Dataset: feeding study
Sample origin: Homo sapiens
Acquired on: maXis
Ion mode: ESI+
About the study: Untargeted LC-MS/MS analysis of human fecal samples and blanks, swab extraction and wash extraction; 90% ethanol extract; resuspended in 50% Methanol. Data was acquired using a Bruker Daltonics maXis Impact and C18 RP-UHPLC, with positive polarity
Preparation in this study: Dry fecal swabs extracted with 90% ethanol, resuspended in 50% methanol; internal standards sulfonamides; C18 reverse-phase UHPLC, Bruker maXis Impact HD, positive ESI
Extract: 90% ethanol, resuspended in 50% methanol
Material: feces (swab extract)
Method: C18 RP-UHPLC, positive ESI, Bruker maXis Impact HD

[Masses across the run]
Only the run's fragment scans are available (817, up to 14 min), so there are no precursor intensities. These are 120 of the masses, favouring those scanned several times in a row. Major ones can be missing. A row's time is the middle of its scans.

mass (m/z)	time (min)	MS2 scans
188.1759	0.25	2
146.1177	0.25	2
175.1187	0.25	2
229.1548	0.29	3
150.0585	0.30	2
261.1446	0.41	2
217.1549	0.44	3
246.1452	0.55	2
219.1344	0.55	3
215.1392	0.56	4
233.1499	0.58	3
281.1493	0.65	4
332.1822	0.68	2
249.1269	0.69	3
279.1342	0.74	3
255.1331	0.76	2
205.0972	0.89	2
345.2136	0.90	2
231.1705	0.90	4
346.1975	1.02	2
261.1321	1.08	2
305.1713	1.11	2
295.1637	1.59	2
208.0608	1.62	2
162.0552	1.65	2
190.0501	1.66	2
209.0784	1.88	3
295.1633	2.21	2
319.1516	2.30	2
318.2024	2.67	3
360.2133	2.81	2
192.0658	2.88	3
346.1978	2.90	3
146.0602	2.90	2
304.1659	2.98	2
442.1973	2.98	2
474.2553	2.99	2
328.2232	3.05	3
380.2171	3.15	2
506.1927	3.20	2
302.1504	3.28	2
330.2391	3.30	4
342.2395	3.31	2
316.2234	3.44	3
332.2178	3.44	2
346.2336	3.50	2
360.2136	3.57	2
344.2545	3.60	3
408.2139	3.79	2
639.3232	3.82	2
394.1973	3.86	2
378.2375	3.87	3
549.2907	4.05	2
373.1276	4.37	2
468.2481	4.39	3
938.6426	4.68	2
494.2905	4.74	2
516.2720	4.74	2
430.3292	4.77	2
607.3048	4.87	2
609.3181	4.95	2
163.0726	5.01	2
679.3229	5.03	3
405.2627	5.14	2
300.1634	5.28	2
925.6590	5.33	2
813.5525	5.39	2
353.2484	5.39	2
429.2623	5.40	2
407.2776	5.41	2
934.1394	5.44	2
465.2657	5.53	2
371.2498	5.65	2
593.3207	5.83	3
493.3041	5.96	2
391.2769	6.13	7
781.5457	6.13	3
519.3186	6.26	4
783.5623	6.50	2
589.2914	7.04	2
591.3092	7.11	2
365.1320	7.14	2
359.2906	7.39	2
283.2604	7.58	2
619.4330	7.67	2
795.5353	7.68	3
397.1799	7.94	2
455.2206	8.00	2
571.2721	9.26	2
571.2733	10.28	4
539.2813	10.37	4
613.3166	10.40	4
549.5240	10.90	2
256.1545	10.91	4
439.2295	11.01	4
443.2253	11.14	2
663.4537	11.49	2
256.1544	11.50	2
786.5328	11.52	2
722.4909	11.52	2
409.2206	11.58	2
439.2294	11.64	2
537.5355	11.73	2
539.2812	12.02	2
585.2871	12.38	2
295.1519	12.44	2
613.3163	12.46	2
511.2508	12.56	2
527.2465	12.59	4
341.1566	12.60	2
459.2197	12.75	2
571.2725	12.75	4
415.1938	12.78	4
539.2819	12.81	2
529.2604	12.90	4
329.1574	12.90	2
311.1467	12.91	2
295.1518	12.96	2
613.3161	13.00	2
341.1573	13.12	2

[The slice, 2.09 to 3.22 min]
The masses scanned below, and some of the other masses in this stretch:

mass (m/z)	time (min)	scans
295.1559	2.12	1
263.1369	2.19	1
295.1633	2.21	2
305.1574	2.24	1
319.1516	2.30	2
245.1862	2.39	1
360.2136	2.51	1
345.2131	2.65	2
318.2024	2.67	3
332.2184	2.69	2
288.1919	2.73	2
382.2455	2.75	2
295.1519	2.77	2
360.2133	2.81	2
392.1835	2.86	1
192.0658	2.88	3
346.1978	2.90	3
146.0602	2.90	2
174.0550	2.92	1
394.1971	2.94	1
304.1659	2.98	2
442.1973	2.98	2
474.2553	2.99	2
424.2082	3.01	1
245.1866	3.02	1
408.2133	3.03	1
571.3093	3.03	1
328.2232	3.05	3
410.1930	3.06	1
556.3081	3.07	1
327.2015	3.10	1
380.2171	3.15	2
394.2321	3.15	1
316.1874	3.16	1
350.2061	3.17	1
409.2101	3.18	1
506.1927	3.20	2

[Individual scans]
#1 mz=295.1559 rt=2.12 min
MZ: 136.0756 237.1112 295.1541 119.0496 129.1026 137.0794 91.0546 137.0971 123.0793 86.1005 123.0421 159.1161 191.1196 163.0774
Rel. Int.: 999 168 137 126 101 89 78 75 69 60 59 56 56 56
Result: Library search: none. Formula candidates: C17H19N4O+ 0.60. Top candidate: [M+H]+ of C17H18N4O. Under C17H19N4O+: assigned ions: 159.1161 C12H15+, 137.0971 C9H13O+, 136.0756 C8H10NO+, 129.1026 C6H13N2O+, 119.0496 C8H7O+, 91.0546 C7H7+.

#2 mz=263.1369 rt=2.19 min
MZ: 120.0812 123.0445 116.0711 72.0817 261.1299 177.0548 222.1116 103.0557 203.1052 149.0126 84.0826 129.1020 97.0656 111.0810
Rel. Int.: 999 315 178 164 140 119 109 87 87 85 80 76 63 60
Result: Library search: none. No confident formula. By mass alone: 120.0812 C8H10N+, 116.0711 C5H10NO2+, 111.0810 C7H11O+, 97.0656 C6H9O+, 72.0817 C4H10N+. Often a marker: 120.0812 (phenylalanine immonium); isomers are possible.

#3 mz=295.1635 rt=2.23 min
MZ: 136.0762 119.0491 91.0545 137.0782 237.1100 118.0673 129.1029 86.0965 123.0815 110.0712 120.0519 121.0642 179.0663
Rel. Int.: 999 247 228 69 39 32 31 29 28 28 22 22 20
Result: H-Tyr-Leu-OH, CC(C)CC(NC(=O)C(N)Cc1ccc(O)cc1)C(=O)O or a close isomer (C15H22N2O4, [M+H]+). Confidence 0.93. Likely class: Carboxylic acids and derivatives.
Candidates for C15H22N2O4 [M+H]+, with the chance of each:
H-Tyr-Leu-OH, CC(C)CC(NC(=O)C(N)Cc1ccc(O)cc1)C(=O)O, p=35%
H-Tyr-Ile-OH, CCC(C)C(NC(=O)C(N)Cc1ccc(O)cc1)C(=O)O, p=9%
something else, p=56%
Peaks:
136.0762: C8H10NO+
119.0491: C8H7O+
91.0545: C7H7+

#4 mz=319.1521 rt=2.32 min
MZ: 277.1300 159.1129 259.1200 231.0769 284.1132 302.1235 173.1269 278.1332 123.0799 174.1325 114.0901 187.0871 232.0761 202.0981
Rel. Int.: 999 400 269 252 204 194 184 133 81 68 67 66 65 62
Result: Tentative composition C14H19N6O3+. Confidence 0.74.
Peaks:
302.1235: C14H16N5O3+ (loss of NH3)
284.1132: C14H14N5O2+ (loss of H2O + NH3)
277.1300: C13H17N4O3+ (loss of CH2N2)
259.1200: C13H15N4O2+ (loss of CH4N2O)
231.0769: C12H11N2O3+ (loss of C2H8N4)
202.0981: C11H12N3O+
187.0871: C11H11N2O+
159.1129: C7H15N2O2+

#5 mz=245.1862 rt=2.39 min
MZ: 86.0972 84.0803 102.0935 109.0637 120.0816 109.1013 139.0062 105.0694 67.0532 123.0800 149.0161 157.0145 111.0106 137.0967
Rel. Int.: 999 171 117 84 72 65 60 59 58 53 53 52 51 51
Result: [M+H]+ of C12H24N2O3; probably H-Ile-Leu-OH, CCC(C)C(N)C(=O)NC(CC(C)C)C(=O)O or a near isomer. Confidence 0.73. Likely class: Carboxylic acids and derivatives.
Peaks:
137.0967: C9H13O+
120.0816: C8H10N+
109.1013: C8H13+
105.0694: C8H9+
86.0972: C5H12N+
84.0803: C5H10N+

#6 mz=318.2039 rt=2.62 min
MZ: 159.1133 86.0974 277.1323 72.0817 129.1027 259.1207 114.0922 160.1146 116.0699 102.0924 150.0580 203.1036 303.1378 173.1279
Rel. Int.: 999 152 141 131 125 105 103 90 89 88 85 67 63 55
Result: Likely formula C14H27N3O5 ([M+H]+, ion C14H28N3O5+). Confidence 0.94. Likely class: Carboxylic acids and derivatives.
Candidates for C14H27N3O5 [M+H]+, with the chance of each:
Ser-Val-Leu, CC(C)CC(NC(=O)C(NC(=O)C(N)CO)C(C)C)C(=O)O, p=13%
Ser-Val-Ile, CCC(C)C(NC(=O)C(NC(=O)C(N)CO)C(C)C)C(=O)O, p=7%
something else, p=80%
Peaks:
203.1036: C8H15N2O4+
173.1279: C8H17N2O2+
159.1133: C7H15N2O2+
129.1027: C6H13N2O+
116.0699: C5H10NO2+
114.0922: C6H12NO+
102.0924: C5H12NO+
86.0974: C5H12N+
72.0817: C4H10N+

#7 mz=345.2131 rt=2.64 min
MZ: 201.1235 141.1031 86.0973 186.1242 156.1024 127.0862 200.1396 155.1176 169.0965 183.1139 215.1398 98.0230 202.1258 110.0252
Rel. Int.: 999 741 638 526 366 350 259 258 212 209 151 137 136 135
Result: Likely formula C15H28N4O5 ([M+H]+, ion C15H29N4O5+). Confidence 0.96.
Candidates for C15H28N4O5 [M+H]+, with the chance of each:
Asn-Val-Leu, CC(C)CC(NC(=O)C(NC(=O)C(N)CC(N)=O)C(C)C)C(=O)O, p=19%
Asn-Val-Ile, CCC(C)C(NC(=O)C(NC(=O)C(N)CC(N)=O)C(C)C)C(=O)O, p=5%
something else, p=76%
Peaks:
215.1398: C10H19N2O3+
201.1235: C9H17N2O3+
200.1396: C9H18N3O2+
186.1242: C8H16N3O2+
183.1139: C9H15N2O2+
169.0965: C8H13N2O2+
156.1024: C8H14NO2+
155.1176: C8H15N2O+
141.1031: C7H13N2O+
127.0862: C6H11N2O+
98.0230: C4H4NO2+
86.0973: C5H12N+

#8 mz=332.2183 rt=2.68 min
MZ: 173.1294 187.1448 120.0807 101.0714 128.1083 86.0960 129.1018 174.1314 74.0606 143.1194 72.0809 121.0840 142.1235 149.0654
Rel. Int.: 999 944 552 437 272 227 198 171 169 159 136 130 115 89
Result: Likely formula C15H29N3O5 ([M+H]+, ion C15H30N3O5+). Confidence 0.97.
Candidates for C15H29N3O5 [M+H]+, with the chance of each:
Thr-Val-Ile, CCC(C)C(NC(=O)C(NC(=O)C(N)C(C)O)C(C)C)C(=O)O, p=19%
Thr-Val-Leu, CC(C)CC(NC(=O)C(NC(=O)C(N)C(C)O)C(C)C)C(=O)O, p=17%
something else, p=64%
Peaks:
187.1448: C9H19N2O2+
173.1294: C8H17N2O2+
142.1235: C8H16NO+
129.1018: C6H13N2O+
120.0807: C8H10N+
101.0714: C4H9N2O+
86.0960: C5H12N+
74.0606: C3H8NO+
72.0809: C4H10N+

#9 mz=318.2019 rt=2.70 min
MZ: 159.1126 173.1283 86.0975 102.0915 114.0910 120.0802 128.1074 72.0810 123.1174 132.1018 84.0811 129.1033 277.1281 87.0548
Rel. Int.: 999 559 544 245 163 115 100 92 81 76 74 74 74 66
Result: Likely formula C14H27N3O5 ([M+H]+, ion C14H28N3O5+). Confidence 0.94. Likely class: Carboxylic acids and derivatives.
Candidates for C14H27N3O5 [M+H]+, with the chance of each:
Ser-Val-Leu, CC(C)CC(NC(=O)C(NC(=O)C(N)CO)C(C)C)C(=O)O, p=13%
Ser-Val-Ile, CCC(C)C(NC(=O)C(NC(=O)C(N)CO)C(C)C)C(=O)O, p=7%
something else, p=80%
Peaks:
173.1283: C8H17N2O2+
159.1126: C7H15N2O2+
132.1018: C6H14NO2+
129.1033: C6H13N2O+
128.1074: C7H14NO+
123.1174: C9H15+
120.0802: C8H10N+
114.0910: C6H12NO+
102.0915: C5H12NO+
87.0548: C3H7N2O+
86.0975: C5H12N+
84.0811: C5H10N+
72.0810: C4H10N+

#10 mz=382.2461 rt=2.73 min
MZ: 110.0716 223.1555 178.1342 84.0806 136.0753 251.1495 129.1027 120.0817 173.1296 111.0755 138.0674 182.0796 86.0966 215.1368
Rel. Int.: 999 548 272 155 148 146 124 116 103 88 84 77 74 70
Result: [M+H]+ of C18H31N5O4; a weak lead is CCC(C)C(NC(=O)C(Cc1cnc[nH]1)NC(=O)C(N)CC(C)C)C(=O)O or something close to it. Confidence 0.51. Likely class: Polypeptides.
Peaks:
251.1495: C12H19N4O2+
223.1555: C11H19N4O+
178.1342: C10H16N3+
173.1296: C8H17N2O2+
136.0753: C8H10NO+
129.1027: C6H13N2O+
120.0817: C8H10N+
110.0716: C5H8N3+
86.0966: C5H12N+
84.0806: C5H10N+

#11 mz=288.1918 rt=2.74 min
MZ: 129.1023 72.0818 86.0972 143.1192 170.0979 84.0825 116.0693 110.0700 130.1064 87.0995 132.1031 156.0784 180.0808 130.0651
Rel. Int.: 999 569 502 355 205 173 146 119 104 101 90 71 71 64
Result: Likely formula C13H25N3O4 ([M+H]+, ion C13H26N3O4+). A better scan would help confirm this. Confidence 0.86.
Peaks:
130.0651: C9H8N+
129.1023: C6H13N2O+
86.0972: C5H12N+
72.0818: C4H10N+

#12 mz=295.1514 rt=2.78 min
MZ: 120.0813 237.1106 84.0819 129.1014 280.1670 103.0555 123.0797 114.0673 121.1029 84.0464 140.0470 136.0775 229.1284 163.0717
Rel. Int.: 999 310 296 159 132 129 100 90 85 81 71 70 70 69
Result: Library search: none. No confident formula.

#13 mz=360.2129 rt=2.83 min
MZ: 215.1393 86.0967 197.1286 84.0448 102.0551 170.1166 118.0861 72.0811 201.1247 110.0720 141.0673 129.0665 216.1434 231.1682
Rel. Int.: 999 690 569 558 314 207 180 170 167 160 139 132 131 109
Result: [M+H]+ of C16H29N3O6; a weak lead is Glu-Ile-Val, CCC(C)C(NC(=O)C(N)CCC(=O)O)C(=O)NC(C(=O)O)C(C)C or something close to it. Confidence 0.51. Likely class: Polypeptides.
Candidates for C16H29N3O6 [M+H]+, with the chance of each:
Glu-Ile-Val, CCC(C)C(NC(=O)C(N)CCC(=O)O)C(=O)NC(C(=O)O)C(C)C, p=34%
Glu-Leu-Val, CC(C)CC(NC(=O)C(N)CCC(=O)O)C(=O)NC(C(=O)O)C(C)C, p=9%
something else, p=57%
Peaks:
215.1393: C10H19N2O3+
197.1286: C10H17N2O2+
129.0665: C5H9N2O2+
118.0861: C5H12NO2+
110.0720: C5H8N3+
102.0551: C4H8NO2+
86.0967: C5H12N+
84.0448: C4H6NO+
72.0811: C4H10N+

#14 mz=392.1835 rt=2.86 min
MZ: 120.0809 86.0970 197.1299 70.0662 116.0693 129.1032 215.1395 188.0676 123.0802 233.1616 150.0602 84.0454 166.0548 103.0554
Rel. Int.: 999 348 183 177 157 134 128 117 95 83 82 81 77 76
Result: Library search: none. No confident formula. By mass alone: 129.1032 C6H13N2O+, 120.0809 C8H10N+, 86.0970 C5H12N+, 84.0454 C4H6NO+. Often a marker: 120.0809 (phenylalanine immonium), 86.0970 (leucine or isoleucine immonium); isomers are possible.

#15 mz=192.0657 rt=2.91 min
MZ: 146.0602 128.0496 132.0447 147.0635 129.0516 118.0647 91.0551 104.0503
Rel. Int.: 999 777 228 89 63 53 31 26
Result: [M+H]+ of (2-oxo-2,3-dihydro-1H-indol-3-yl)acetic acid (C10H9NO3); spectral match. O=C(O)CC1C(O)=Nc2ccccc21 Could also be 2-oxo-1,2,3,4-tetrahydroquinoline-4-carboxylic acid (O=C1CC(C(=O)O)c2ccccc2N1). Class: Indoles and derivatives.
Peaks:
146.0602: C9H8NO+ (loss of CH2O2)
132.0447: C8H6NO+ (loss of C2H4O2)
128.0496: C9H6N+ (loss of CH2O2 + H2O)
118.0647: C8H8N+ (loss of C2H2O3)
104.0503: C7H6N+ (loss of C3H4O3)
91.0551: C7H7+

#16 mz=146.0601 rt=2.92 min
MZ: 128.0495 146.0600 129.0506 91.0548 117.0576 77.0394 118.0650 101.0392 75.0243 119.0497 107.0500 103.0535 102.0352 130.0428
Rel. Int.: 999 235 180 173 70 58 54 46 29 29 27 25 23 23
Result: The ion is C9H8NO+. Confidence 1.00. Likely class: Isoquinolines and derivatives. Possibly formed in the source.
Peaks:
146.0600: C9H8NO+ precursor
128.0495: C9H6N+ (loss of H2O)
118.0650: C8H8N+ (loss of CO)
101.0392: C8H5+ (loss of CH3NO)
91.0548: C7H7+ (loss of C2HNO)
77.0394: C6H5+ (loss of C3H3NO)

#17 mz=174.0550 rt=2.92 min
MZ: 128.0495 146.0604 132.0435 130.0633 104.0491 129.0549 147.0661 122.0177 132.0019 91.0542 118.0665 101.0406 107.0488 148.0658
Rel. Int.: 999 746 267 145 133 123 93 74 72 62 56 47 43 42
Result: Elutes with scan 15, and together they fit one molecule, C10H9NO3, as [M+H]+ there and [M+H-H2O]+ here. Tentatively (2-oxo-2,3-dihydro-1H-indol-3-yl)acetic acid, O=C(O)CC1C(O)=Nc2ccccc21 (C10H9NO3, [M+H-H2O]+). This ion alone may not settle the call. Confidence 0.52.
Peaks:
146.0604: C9H8NO+ (loss of CO)
128.0495: C9H6N+ (loss of CH2O2)
107.0488: C7H7O+ (loss of C3HNO)
104.0491: C7H6N+ (loss of C3H2O2)
91.0542: C7H7+ (loss of C3HNO2)

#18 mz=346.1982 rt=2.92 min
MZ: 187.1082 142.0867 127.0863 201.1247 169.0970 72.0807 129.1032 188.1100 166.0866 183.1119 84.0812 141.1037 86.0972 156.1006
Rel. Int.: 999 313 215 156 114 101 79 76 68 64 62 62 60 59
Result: Likely formula C15H27N3O6 ([M+H]+, ion C15H28N3O6+). Confidence 0.95. Likely class: Polypeptides.
Candidates for C15H27N3O6 [M+H]+, with the chance of each:
Asp-Val-Leu, CC(C)CC(NC(=O)C(NC(=O)C(N)CC(=O)O)C(C)C)C(=O)O, p=17%
Asp-Val-Ile, CCC(C)C(NC(=O)C(NC(=O)C(N)CC(=O)O)C(C)C)C(=O)O, p=8%
something else, p=75%
Peaks:
187.1082: C8H15N2O3+
169.0970: C8H13N2O2+
166.0866: C9H12NO2+
142.0867: C7H12NO2+
129.1032: C6H13N2O+
127.0863: C6H11N2O+
86.0972: C5H12N+
84.0812: C5H10N+
72.0807: C4H10N+

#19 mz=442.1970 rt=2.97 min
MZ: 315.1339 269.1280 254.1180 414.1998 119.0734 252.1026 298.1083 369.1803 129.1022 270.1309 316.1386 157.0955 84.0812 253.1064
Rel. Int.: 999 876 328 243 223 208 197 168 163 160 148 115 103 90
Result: Likely formula C23H27N3O6 ([M+H]+, ion C23H28N3O6+). Confidence 0.95. Likely class: Carboxylic acids and derivatives.
Candidates for C23H27N3O6 [M+H]+, with the chance of each:
CC(C)C1NC(=O)C(N)Cc2ccc(O)c(c2)Oc2ccc(cc2)CC(C(=O)O)NC1=O (in silico), p=17%
something else, p=83%
Peaks:
369.1803: C21H25N2O4+ (loss of C2H3NO2)
315.1339: C17H19N2O4+
298.1083: C17H16NO4+
269.1280: C16H17N2O2+
254.1180: C16H16NO2+
252.1026: C16H14NO2+
129.1022: C6H13N2O+
119.0734: C8H9N+•
84.0812: C5H10N+

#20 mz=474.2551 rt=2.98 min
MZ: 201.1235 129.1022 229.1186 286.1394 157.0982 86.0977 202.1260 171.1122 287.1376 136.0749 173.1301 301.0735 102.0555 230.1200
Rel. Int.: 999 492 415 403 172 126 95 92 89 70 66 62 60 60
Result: Likely formula C20H35N5O8 ([M+H]+, ion C20H36N5O8+). Confidence 0.95. Likely class: Polypeptides.
Peaks:
286.1394: C12H20N3O5+
229.1186: C10H17N2O4+
201.1235: C9H17N2O3+
171.1122: C8H15N2O2+
157.0982: C7H13N2O2+
136.0749: C8H10NO+
129.1022: C6H13N2O+
102.0555: C4H8NO2+

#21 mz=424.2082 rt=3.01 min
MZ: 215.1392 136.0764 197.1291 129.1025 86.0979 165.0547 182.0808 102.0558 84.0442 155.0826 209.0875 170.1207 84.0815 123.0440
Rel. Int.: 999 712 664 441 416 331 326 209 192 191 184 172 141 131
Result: Likely formula C20H29N3O7 ([M+H]+, ion C20H30N3O7+). Confidence 0.99. Likely class: Polypeptides.
Candidates for C20H29N3O7 [M+H]+, with the chance of each:
Glu-Leu-Tyr, CC(C)CC(NC(=O)C(N)CCC(=O)O)C(=O)NC(Cc1ccc(O)cc1)C(=O)O, p=45%
Glu-Ile-Tyr, CCC(C)C(NC(=O)C(N)CCC(=O)O)C(=O)NC(Cc1ccc(O)cc1)C(=O)O, p=25%
something else, p=30%
Peaks:
215.1392: C10H19N2O3+
197.1291: C10H17N2O2+
182.0808: C9H12NO3+
165.0547: C9H9O3+
155.0826: C7H11N2O2+
136.0764: C8H10NO+
129.1025: C6H13N2O+
102.0558: C4H8NO2+
84.0815: C5H10N+
84.0442: C4H6NO+

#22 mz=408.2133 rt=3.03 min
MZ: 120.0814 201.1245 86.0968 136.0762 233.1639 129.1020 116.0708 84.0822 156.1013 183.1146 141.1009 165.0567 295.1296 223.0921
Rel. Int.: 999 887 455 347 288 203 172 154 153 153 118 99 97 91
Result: Likely formula C20H29N3O6 ([M+H]+, ion C20H30N3O6+). Confidence 0.90.
Candidates for C20H29N3O6 [M+H]+, with the chance of each:
Leu-Phe-Glu, CC(C)CC(N)C(=O)NC(Cc1ccccc1)C(=O)NC(CCC(=O)O)C(=O)O, p=18%
Ile-Phe-Glu, CCC(C)C(N)C(=O)NC(Cc1ccccc1)C(=O)NC(CCC(=O)O)C(=O)O, p=5%
Phe-Leu-Glu, CC(C)CC(NC(=O)C(N)Cc1ccccc1)C(=O)NC(CCC(=O)O)C(=O)O, p=4%
something else, p=73%
Peaks:
295.1296: C14H19N2O5+
233.1639: C14H21N2O+
223.0921: C7H15N2O6+
201.1245: C9H17N2O3+
156.1013: C8H14NO2+
136.0762: C8H10NO+
129.1020: C6H13N2O+
120.0814: C8H10N+
116.0708: C5H10NO2+
86.0968: C5H12N+

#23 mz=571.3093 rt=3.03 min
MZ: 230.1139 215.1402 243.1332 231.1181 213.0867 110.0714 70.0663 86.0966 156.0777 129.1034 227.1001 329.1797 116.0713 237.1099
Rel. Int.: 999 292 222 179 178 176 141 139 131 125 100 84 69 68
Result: Tentative composition C25H43N6O9+. Confidence 0.52.
Peaks:
237.1099: C9H13N6O2+
230.1139: C9H16N3O4+
215.1402: C10H19N2O3+
213.0867: C9H13N2O4+
156.0777: C6H10N3O2+
116.0713: C5H10NO2+
110.0714: C5H8N3+
86.0966: C5H12N+

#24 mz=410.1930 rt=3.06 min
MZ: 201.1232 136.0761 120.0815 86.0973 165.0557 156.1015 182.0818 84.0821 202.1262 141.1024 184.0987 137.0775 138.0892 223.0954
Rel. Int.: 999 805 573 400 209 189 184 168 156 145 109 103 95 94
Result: [M+H]+ of C19H27N3O7; a weak lead is Asp-Ile-Tyr, CCC(C)C(NC(=O)C(N)CC(=O)O)C(=O)NC(Cc1ccc(O)cc1)C(=O)O or something close to it. Confidence 0.52. Likely class: Polypeptides.
Candidates for C19H27N3O7 [M+H]+, with the chance of each:
Asp-Ile-Tyr, CCC(C)C(NC(=O)C(N)CC(=O)O)C(=O)NC(Cc1ccc(O)cc1)C(=O)O, p=32%
Asp-Leu-Tyr, CC(C)CC(NC(=O)C(N)CC(=O)O)C(=O)NC(Cc1ccc(O)cc1)C(=O)O, p=8%
something else, p=60%
Peaks:
201.1232: C9H17N2O3+
184.0987: C12H12N2+•
182.0818: C9H12NO3+
165.0557: C9H9O3+
156.1015: C8H14NO2+
141.1024: C7H13N2O+
136.0761: C8H10NO+
120.0815: C8H10N+
86.0973: C5H12N+

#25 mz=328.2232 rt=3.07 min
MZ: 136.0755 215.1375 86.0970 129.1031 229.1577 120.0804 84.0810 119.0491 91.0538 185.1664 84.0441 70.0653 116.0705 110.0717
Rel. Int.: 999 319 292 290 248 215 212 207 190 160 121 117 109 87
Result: Likely formula C16H29N3O4 ([M+H]+, ion C16H30N3O4+). Confidence 0.88.
Peaks:
229.1577: C14H19N3+•
136.0755: C8H10NO+
129.1031: C6H13N2O+
120.0804: C8H10N+
119.0491: C8H7O+
116.0705: C5H10NO2+
110.0717: C5H8N3+
91.0538: C7H7+
86.0970: C5H12N+
84.0810: C5H10N+
84.0441: C4H6NO+
70.0653: C4H8N+

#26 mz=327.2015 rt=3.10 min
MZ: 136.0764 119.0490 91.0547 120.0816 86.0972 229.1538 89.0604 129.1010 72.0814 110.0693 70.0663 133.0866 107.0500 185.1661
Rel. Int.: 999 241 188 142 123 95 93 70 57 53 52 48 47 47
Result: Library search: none. No confident formula. By mass alone: 136.0764 C8H10NO+, 120.0816 C8H10N+, 91.0547 C7H7+, 89.0604 C4H9O2+, 86.0972 C5H12N+, 72.0814 C4H10N+. Often a marker: 136.0764 (tyrosine immonium), 91.0547 (benzyl or tropylium); isomers are possible.

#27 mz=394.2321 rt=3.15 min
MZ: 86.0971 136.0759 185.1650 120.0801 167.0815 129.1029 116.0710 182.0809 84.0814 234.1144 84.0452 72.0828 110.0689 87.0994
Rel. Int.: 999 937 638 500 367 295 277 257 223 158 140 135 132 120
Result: [M+H]+ of C20H31N3O5; a weak lead is Leu-Val-Tyr, CC(C)CC(N)C(=O)NC(C(=O)NC(Cc1ccc(O)cc1)C(=O)O)C(C)C or something close to it. Confidence 0.51. Likely class: Polypeptides.
Peaks:
185.1650: C10H21N2O+
182.0809: C9H12NO3+
167.0815: C8H11N2O2+
136.0759: C8H10NO+
129.1029: C6H13N2O+
120.0801: C8H10N+
116.0710: C5H10NO2+
86.0971: C5H12N+
84.0814: C5H10N+
84.0452: C4H6NO+

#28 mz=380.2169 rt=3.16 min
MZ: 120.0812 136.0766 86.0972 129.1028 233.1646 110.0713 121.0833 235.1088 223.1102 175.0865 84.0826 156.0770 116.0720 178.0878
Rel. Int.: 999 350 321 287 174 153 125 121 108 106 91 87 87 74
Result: Likely formula C19H29N3O5 ([M+H]+, ion C19H30N3O5+). Confidence 0.73.
Peaks:
235.1088: C12H15N2O3+
233.1646: C14H21N2O+
175.0865: C10H11N2O+
156.0770: C6H10N3O2+
136.0766: C8H10NO+
129.1028: C6H13N2O+
120.0812: C8H10N+
110.0713: C5H8N3+
86.0972: C5H12N+

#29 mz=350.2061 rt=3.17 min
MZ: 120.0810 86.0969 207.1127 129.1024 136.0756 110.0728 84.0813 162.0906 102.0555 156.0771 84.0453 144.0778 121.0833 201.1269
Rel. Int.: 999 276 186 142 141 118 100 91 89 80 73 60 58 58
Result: Tentative composition C18H28N3O4+. Confidence 0.61.
Peaks:
207.1127: C11H15N2O2+
201.1269: C14H17O+
162.0906: C10H12NO+
156.0771: C6H10N3O2+
144.0778: C5H10N3O2+
136.0756: C8H10NO+
129.1024: C6H13N2O+
120.0810: C8H10N+
102.0555: C4H8NO2+
86.0969: C5H12N+
84.0813: C5H10N+
84.0453: C4H6NO+

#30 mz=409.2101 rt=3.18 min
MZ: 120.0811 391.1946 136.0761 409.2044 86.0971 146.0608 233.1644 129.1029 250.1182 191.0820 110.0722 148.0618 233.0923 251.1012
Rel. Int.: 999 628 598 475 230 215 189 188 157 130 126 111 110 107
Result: [M+H]+ of C19H28N4O6; a weak lead is Tyr-Leu-Asn, CC(C)CC(NC(=O)C(N)Cc1ccc(O)cc1)C(=O)NC(CC(N)=O)C(=O)O or something close to it. Confidence 0.51.
Peaks:
409.2044: C19H29N4O6+ precursor
250.1182: C12H16N3O3+
233.1644: C14H21N2O+
233.0923: C12H13N2O3+
191.0820: C10H11N2O2+
146.0608: C9H8NO+
136.0761: C8H10NO+
129.1029: C6H13N2O+
120.0811: C8H10N+
110.0722: C5H8N3+
86.0971: C5H12N+

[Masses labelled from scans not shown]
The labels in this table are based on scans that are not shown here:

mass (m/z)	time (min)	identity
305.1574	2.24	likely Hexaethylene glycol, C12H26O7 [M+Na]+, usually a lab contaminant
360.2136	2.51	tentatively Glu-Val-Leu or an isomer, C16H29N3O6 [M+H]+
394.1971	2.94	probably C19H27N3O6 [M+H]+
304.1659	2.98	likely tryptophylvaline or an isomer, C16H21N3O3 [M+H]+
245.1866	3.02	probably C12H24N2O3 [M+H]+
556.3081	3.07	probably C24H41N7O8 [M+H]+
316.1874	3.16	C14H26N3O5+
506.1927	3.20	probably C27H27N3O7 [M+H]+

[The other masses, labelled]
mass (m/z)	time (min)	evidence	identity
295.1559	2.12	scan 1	unknown
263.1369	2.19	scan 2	unknown
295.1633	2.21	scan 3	H-Tyr-Leu-OH or an isomer, C15H22N2O4 [M+H]+
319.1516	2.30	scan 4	tentatively C14H19N6O3+
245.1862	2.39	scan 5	likely H-Ile-Leu-OH or an isomer, C12H24N2O3 [M+H]+
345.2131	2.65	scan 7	probably C15H28N4O5 [M+H]+
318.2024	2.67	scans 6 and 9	probably C14H27N3O5 [M+H]+
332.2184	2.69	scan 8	probably C15H29N3O5 [M+H]+
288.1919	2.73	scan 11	probably C13H25N3O4 [M+H]+
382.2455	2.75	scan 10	tentatively CCC(C)C(NC(=O)C(Cc1cnc[nH]1)NC(=O)C(N)CC(C)C)C(=O)O or an isomer, C18H31N5O4 [M+H]+
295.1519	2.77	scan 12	unknown
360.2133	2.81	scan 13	tentatively Glu-Ile-Val or an isomer, C16H29N3O6 [M+H]+
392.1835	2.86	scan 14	unknown
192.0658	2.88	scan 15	putatively (2-oxo-2,3-dihydro-1H-indol-3-yl)acetic acid or an isomer, C10H9NO3 [M+H]+
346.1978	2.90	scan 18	probably C15H27N3O6 [M+H]+
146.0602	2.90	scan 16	C9H8NO+
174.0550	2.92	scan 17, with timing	probably [M+H-H2O]+ of the molecule that gives 192.0658 (putatively (2-oxo-2,3-dihydro-1H-indol-3-yl)acetic acid or an isomer)
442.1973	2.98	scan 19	probably C23H27N3O6 [M+H]+
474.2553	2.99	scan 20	probably C20H35N5O8 [M+H]+
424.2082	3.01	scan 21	probably C20H29N3O7 [M+H]+
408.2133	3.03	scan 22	probably C20H29N3O6 [M+H]+
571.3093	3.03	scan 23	tentatively C25H43N6O9+
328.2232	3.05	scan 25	probably C16H29N3O4 [M+H]+
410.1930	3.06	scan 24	tentatively Asp-Ile-Tyr or an isomer, C19H27N3O7 [M+H]+
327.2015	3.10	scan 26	unknown
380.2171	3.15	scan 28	probably C19H29N3O5 [M+H]+
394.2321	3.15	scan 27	tentatively Leu-Val-Tyr or an isomer, C20H31N3O5 [M+H]+
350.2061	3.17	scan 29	tentatively C18H28N3O4+
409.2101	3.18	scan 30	tentatively Tyr-Leu-Asn or an isomer, C19H28N4O6 [M+H]+

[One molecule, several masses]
- At 2.88 min, 2 masses probably come from one molecule, putatively (2-oxo-2,3-dihydro-1H-indol-3-yl)acetic acid or an isomer (C10H9NO3): 192.0658 [M+H]+ and 174.0550 [M+H-H2O]+.